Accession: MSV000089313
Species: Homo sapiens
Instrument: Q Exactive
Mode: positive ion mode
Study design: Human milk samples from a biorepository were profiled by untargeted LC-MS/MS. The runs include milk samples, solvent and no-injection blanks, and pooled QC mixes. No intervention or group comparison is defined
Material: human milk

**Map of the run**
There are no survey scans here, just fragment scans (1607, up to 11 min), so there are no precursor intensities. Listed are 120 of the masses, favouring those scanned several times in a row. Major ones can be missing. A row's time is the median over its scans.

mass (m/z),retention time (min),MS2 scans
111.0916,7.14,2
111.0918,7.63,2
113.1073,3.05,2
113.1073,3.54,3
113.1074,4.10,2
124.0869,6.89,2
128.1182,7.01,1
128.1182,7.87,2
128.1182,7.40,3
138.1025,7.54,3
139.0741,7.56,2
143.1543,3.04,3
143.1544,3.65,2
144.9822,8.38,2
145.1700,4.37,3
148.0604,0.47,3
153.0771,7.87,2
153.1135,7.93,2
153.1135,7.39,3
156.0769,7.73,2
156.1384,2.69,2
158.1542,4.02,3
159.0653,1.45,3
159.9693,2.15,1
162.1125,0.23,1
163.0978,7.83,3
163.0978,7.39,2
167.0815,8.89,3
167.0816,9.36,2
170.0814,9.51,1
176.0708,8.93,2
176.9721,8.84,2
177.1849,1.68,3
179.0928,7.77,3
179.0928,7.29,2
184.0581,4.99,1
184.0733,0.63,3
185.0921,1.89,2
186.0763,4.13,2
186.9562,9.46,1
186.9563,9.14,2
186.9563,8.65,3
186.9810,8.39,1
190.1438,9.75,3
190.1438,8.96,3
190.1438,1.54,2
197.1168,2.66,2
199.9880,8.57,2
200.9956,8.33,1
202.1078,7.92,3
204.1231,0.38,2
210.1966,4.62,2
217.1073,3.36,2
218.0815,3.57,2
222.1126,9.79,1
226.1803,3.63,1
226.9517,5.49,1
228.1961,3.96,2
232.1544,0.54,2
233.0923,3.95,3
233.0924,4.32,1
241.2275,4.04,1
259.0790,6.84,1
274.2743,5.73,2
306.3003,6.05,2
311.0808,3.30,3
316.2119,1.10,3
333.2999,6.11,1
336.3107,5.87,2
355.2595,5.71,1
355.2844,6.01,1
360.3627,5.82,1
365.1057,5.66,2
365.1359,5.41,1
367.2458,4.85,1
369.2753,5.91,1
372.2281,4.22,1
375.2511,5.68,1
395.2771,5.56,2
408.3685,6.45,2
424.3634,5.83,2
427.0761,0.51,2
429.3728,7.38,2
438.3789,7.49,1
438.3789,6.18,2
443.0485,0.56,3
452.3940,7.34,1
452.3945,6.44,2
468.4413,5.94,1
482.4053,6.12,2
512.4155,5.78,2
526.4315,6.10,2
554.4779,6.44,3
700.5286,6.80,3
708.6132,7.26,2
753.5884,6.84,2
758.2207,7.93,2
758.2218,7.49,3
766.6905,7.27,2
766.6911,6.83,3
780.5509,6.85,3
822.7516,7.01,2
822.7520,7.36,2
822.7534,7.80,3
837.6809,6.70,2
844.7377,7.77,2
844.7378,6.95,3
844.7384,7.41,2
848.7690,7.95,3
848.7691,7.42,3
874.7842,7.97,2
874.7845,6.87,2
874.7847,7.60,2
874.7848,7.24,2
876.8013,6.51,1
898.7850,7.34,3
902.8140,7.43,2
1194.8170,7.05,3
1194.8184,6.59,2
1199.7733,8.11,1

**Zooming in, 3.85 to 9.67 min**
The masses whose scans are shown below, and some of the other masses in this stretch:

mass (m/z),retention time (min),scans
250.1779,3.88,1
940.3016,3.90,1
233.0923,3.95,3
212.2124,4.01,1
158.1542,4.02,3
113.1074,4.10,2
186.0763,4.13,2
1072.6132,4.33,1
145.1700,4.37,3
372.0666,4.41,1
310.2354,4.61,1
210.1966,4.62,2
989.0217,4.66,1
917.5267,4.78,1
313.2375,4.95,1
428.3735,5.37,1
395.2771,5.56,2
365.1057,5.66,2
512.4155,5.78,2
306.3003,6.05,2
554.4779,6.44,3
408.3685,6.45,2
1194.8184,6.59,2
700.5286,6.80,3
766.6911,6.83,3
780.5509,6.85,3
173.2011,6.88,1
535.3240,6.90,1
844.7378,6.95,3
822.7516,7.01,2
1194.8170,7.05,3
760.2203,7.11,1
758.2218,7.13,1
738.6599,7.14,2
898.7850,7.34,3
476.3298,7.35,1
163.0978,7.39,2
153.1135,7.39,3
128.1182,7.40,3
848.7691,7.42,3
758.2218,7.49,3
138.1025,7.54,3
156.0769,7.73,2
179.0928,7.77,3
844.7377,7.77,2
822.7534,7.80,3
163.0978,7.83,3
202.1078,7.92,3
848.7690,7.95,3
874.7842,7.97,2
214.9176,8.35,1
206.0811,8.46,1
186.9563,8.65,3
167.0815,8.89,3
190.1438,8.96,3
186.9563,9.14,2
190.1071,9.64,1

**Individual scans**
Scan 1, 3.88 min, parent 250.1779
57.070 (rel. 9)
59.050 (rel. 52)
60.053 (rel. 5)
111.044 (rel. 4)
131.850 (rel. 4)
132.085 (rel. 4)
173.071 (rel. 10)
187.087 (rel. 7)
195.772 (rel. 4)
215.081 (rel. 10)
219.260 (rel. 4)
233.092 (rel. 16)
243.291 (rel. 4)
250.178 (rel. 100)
Ion formula C13H25NNaO2+; adduct and structure open. This ion alone may not settle the call.
Assigned peaks:
  57.070 C4H9+
  59.050 C3H7O+
  111.044 C6H7O2+
  250.178 C13H25NNaO2+ (precursor)

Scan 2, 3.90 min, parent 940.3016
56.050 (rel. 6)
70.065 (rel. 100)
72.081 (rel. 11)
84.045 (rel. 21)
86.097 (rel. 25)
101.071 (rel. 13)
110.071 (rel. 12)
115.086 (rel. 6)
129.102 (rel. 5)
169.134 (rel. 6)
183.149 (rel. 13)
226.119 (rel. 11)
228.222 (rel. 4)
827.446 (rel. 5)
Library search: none. No confident formula. Low-mass fragments fit 169.134 C9H17N2O+, 115.086 C5H11N2O+, 110.071 C5H8N3+, 101.071 C4H9N2O+, 86.097 C5H12N+, 84.045 C4H6NO+, 72.081 C4H10N+, 70.065 C4H8N+.

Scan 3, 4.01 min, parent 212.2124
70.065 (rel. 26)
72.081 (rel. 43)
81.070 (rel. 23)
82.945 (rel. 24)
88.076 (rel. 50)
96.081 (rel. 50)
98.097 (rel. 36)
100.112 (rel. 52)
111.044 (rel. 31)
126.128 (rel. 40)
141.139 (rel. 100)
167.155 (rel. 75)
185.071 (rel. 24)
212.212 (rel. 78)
Ion formula C12H26N3+; adduct and structure open. This ion alone may not settle the call.
Assigned peaks:
  70.065 C4H8N+
  72.081 C4H10N+
  81.070 C6H9+
  96.081 C6H10N+
  98.097 C6H12N+
  100.112 C6H14N+
  126.128 C8H16N+ (C4H10N2 lost)
  141.139 C8H17N2+ (C4H9N lost)
  167.155 C10H19N2+ (C2H7N lost)
  212.212 C12H26N3+ (precursor)

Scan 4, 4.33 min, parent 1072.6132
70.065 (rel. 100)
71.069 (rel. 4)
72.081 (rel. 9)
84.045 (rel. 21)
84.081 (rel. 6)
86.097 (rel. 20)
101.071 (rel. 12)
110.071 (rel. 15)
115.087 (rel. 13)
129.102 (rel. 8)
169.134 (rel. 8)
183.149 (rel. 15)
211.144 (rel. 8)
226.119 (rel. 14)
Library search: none. No confident formula. Low-mass fragments fit 169.134 C9H17N2O+, 129.102 C6H13N2O+, 115.087 C5H11N2O+, 110.071 C5H8N3+, 101.071 C4H9N2O+, 86.097 C5H12N+, 84.081 C5H10N+, 84.045 C4H6NO+, 72.081 C4H10N+, 70.065 C4H8N+.

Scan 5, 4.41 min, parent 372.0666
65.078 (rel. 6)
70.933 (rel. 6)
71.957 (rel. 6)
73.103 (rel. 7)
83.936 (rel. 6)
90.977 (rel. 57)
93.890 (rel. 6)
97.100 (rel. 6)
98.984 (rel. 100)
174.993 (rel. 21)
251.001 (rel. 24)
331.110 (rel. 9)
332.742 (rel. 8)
Reads as inorganic or metal-containing ion. This scan alone may not settle the call.

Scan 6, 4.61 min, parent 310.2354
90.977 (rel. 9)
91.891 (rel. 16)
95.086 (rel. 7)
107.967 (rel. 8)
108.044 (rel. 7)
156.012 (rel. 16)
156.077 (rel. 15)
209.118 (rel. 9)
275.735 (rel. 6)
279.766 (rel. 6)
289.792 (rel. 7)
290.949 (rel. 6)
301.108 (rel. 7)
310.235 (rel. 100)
Ion formula C16H33NNaO3+; adduct and structure open. This ion alone may not settle the call.

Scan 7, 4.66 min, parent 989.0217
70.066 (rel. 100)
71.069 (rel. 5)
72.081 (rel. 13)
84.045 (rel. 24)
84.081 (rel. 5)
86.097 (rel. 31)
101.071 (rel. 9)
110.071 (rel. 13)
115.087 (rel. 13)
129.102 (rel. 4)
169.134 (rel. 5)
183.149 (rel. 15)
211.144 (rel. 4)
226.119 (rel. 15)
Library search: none. No confident formula. Low-mass fragments fit 115.087 C5H11N2O+, 110.071 C5H8N3+, 101.071 C4H9N2O+, 86.097 C5H12N+, 84.081 C5H10N+, 84.045 C4H6NO+, 72.081 C4H10N+, 70.066 C4H8N+.

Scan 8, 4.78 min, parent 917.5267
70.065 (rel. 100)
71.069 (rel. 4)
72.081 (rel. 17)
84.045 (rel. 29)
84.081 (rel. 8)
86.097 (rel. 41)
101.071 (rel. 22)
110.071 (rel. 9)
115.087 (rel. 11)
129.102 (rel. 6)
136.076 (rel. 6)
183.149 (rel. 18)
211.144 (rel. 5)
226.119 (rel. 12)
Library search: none. No confident formula. Low-mass fragments fit 136.076 C8H10NO+, 129.102 C6H13N2O+, 115.087 C5H11N2O+, 110.071 C5H8N3+, 101.071 C4H9N2O+, 86.097 C5H12N+, 84.081 C5H10N+, 84.045 C4H6NO+, 72.081 C4H10N+, 70.065 C4H8N+.

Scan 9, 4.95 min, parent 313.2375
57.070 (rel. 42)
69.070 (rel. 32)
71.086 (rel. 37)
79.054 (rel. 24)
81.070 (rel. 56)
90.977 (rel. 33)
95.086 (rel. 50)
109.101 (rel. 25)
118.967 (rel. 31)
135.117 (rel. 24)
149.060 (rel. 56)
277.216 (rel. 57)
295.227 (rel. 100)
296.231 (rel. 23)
Likely the lipid FA 18:2;O2 (C18H32O4, [M+H]+).
Assigned peaks:
  57.070 C4H9+
  69.070 C5H9+
  71.086 C5H11+
  79.054 C6H7+
  81.070 C6H9+
  95.086 C7H11+
  109.101 C8H13+
  135.117 C10H15+
  149.060 C9H9O2+
  277.216 C18H29O2+ (2 H2O lost)
  295.227 C18H31O3+ (H2O lost)

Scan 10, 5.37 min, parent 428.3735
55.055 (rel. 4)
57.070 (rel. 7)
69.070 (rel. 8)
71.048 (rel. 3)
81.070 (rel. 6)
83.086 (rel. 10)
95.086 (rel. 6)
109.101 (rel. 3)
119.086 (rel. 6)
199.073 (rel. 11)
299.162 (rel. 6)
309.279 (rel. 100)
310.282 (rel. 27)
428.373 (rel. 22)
Tentatively CCCCCCCCC=CCCCCCCCC(=O)OCC[N+](C)(CCO)CCO or a related isomer (C25H50NO4, [M]+).
Assigned peaks:
  57.070 C4H9+
  69.070 C5H9+
  81.070 C6H9+
  83.086 C6H11+
  95.086 C7H11+
  119.086 C9H11+
  309.279 C20H37O2+
  428.373 C25H50NO4+ (precursor)

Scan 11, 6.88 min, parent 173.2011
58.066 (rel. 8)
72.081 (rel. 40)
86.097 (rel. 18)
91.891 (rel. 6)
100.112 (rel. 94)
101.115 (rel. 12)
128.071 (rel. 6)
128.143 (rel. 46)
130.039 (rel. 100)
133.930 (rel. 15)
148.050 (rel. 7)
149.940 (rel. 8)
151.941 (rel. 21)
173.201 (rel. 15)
Ion C10H25N2+, likely [M+H]+ of C10H24N2; structure open. Class: Organonitrogen compounds.
Assigned peaks:
  58.066 C3H8N+
  72.081 C4H10N+
  86.097 C5H12N+ (C5H13N lost)
  100.112 C6H14N+ (C4H11N lost)
  128.143 C8H18N+ (C2H7N lost)
  173.201 C10H25N2+ (precursor)

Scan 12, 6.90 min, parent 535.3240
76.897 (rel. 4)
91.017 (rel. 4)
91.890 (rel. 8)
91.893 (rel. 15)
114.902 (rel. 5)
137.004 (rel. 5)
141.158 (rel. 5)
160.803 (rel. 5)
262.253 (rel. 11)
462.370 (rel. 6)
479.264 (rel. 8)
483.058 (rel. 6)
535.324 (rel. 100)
Tentative composition C28H48NaO8+. This ion alone may not settle the call.

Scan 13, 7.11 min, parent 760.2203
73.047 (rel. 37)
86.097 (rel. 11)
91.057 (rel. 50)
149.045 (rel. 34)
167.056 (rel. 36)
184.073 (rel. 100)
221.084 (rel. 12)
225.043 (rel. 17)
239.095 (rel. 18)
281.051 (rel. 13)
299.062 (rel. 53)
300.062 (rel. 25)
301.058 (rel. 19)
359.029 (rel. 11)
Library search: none. No confident formula. Low-mass fragments fit 149.045 C5H9O5+, 86.097 C5H12N+.

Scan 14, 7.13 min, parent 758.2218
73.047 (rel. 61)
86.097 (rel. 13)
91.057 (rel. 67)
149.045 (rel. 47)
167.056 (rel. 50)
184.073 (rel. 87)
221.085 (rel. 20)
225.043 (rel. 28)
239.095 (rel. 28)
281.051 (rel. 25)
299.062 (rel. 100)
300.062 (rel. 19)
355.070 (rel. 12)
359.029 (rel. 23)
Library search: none. No confident formula. Low-mass fragments fit 149.045 C5H9O5+, 86.097 C5H12N+.

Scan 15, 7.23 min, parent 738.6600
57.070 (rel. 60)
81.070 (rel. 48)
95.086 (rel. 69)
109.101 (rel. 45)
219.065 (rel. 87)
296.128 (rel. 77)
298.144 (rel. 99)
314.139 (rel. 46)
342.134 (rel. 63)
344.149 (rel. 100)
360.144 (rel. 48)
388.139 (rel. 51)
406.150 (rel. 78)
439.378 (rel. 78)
Ion formula C45H88NO6+; adduct and structure open.

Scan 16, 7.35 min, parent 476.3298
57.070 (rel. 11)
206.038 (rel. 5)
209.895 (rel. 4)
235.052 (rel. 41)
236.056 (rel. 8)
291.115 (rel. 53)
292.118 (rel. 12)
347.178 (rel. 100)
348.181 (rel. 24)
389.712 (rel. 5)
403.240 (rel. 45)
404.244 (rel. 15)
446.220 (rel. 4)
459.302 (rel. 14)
[M+NH4]+ of C28H43O3P; best candidate, uncertain: bis(2,4-ditert-butylphenyl) hydrogen phosphite, CC(C)(C)c1ccc(OP(O)Oc2ccc(C(C)(C)C)cc2C(C)(C)C)c(C(C)(C)C)c1.
Ranked candidates for C28H43O3P [M+NH4]+:
  0.58 bis(2,4-ditert-butylphenyl) hydrogen phosphite, CC(C)(C)c1ccc(OP(O)Oc2ccc(C(C)(C)C)cc2C(C)(C)C)c(C(C)(C)C)c1
  0.42 not listed
Assigned peaks:
  57.070 C4H9+
  235.052 C12H12O3P+
  291.115 C16H20O3P+
  347.178 C20H28O3P+
  403.240 C24H36O3P+ (C4H11N lost)
  459.302 C28H44O3P+ (NH3 lost)

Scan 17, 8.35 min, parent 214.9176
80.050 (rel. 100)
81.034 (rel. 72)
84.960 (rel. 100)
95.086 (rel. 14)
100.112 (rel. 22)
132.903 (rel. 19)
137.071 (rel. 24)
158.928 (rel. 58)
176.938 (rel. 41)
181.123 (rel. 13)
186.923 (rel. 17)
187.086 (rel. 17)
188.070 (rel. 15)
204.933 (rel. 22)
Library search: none. No confident formula. Precursor loses CO to 186.923.

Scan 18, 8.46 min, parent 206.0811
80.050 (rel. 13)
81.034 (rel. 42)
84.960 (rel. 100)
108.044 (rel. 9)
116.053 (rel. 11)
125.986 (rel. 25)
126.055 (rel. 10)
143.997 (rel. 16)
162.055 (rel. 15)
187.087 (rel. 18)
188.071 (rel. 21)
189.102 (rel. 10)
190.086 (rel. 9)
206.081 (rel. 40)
Tentative composition C11H12NO3+. This spectrum alone may not be enough to confirm it. Much of the strong signal is not assigned to this ion.

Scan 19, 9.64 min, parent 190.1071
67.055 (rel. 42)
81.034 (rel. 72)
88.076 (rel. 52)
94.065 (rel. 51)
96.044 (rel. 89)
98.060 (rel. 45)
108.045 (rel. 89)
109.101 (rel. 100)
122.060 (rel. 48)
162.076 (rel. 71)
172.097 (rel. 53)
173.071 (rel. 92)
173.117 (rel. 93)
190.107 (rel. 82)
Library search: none. No confident formula. Precursor loses H2O to 172.097, C2H4 to 162.076. Low-mass fragments fit 172.097 C8H14NO3+, 162.076 C6H12NO4+, 98.060 C5H8NO+, 88.076 C4H10NO+, 67.055 C5H7+.

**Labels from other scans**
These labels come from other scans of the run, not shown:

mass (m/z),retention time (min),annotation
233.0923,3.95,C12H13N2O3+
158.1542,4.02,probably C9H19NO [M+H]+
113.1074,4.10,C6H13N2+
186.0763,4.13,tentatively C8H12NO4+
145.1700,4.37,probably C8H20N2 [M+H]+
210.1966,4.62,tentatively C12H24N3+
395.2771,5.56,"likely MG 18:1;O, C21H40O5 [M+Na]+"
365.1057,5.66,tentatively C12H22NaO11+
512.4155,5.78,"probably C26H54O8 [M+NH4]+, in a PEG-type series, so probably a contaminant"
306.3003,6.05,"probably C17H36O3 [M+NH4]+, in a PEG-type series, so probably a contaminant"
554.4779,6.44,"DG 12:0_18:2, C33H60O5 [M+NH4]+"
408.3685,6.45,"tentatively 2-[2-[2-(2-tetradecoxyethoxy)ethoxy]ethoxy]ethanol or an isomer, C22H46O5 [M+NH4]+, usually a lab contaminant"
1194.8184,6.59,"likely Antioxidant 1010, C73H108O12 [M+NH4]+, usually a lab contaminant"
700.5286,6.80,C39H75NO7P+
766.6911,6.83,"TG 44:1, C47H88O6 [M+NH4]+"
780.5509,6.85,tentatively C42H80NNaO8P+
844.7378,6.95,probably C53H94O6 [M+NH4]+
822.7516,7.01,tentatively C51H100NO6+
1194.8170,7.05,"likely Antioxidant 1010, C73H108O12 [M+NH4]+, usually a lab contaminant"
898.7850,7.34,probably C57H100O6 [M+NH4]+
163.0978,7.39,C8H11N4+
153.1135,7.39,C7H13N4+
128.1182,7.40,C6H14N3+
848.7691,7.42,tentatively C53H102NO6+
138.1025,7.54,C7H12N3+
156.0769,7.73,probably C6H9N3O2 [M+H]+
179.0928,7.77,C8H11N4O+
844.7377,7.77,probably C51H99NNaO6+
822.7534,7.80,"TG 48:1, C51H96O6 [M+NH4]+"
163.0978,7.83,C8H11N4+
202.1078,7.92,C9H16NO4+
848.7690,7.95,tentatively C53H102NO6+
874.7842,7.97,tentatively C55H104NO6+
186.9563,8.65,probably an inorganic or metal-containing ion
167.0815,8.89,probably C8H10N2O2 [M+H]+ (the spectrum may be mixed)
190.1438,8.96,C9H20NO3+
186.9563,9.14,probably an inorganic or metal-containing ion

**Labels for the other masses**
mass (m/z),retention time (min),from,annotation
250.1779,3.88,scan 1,probably C13H25NNaO2+
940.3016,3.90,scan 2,unknown
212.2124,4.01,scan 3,probably C12H26N3+
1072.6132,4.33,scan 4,unknown
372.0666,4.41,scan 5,probably an inorganic or metal-containing ion
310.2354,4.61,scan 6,probably C16H33NNaO3+
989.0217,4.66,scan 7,unknown
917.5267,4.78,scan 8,unknown
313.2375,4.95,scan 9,"likely FA 18:2;O2, C18H32O4 [M+H]+"
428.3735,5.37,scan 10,"tentatively CCCCCCCCC=CCCCCCCCC(=O)OCC[N+](C)(CCO)CCO or an isomer, C25H50NO4 [M]+, usually a lab contaminant"
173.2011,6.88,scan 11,probably C10H24N2 [M+H]+
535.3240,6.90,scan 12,tentatively C28H48NaO8+
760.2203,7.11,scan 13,unknown
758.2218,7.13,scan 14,unknown
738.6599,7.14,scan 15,probably C45H88NO6+
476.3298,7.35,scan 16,"tentatively bis(2,4-ditert-butylphenyl) hydrogen phosphite, C28H43O3P [M+NH4]+, usually a lab contaminant"
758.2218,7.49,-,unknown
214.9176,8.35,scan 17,unknown
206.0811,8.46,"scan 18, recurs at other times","tentatively C11H12NO3+ (the spectrum may be mixed) (perhaps background, or a peak's tail)"
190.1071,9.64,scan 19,unknown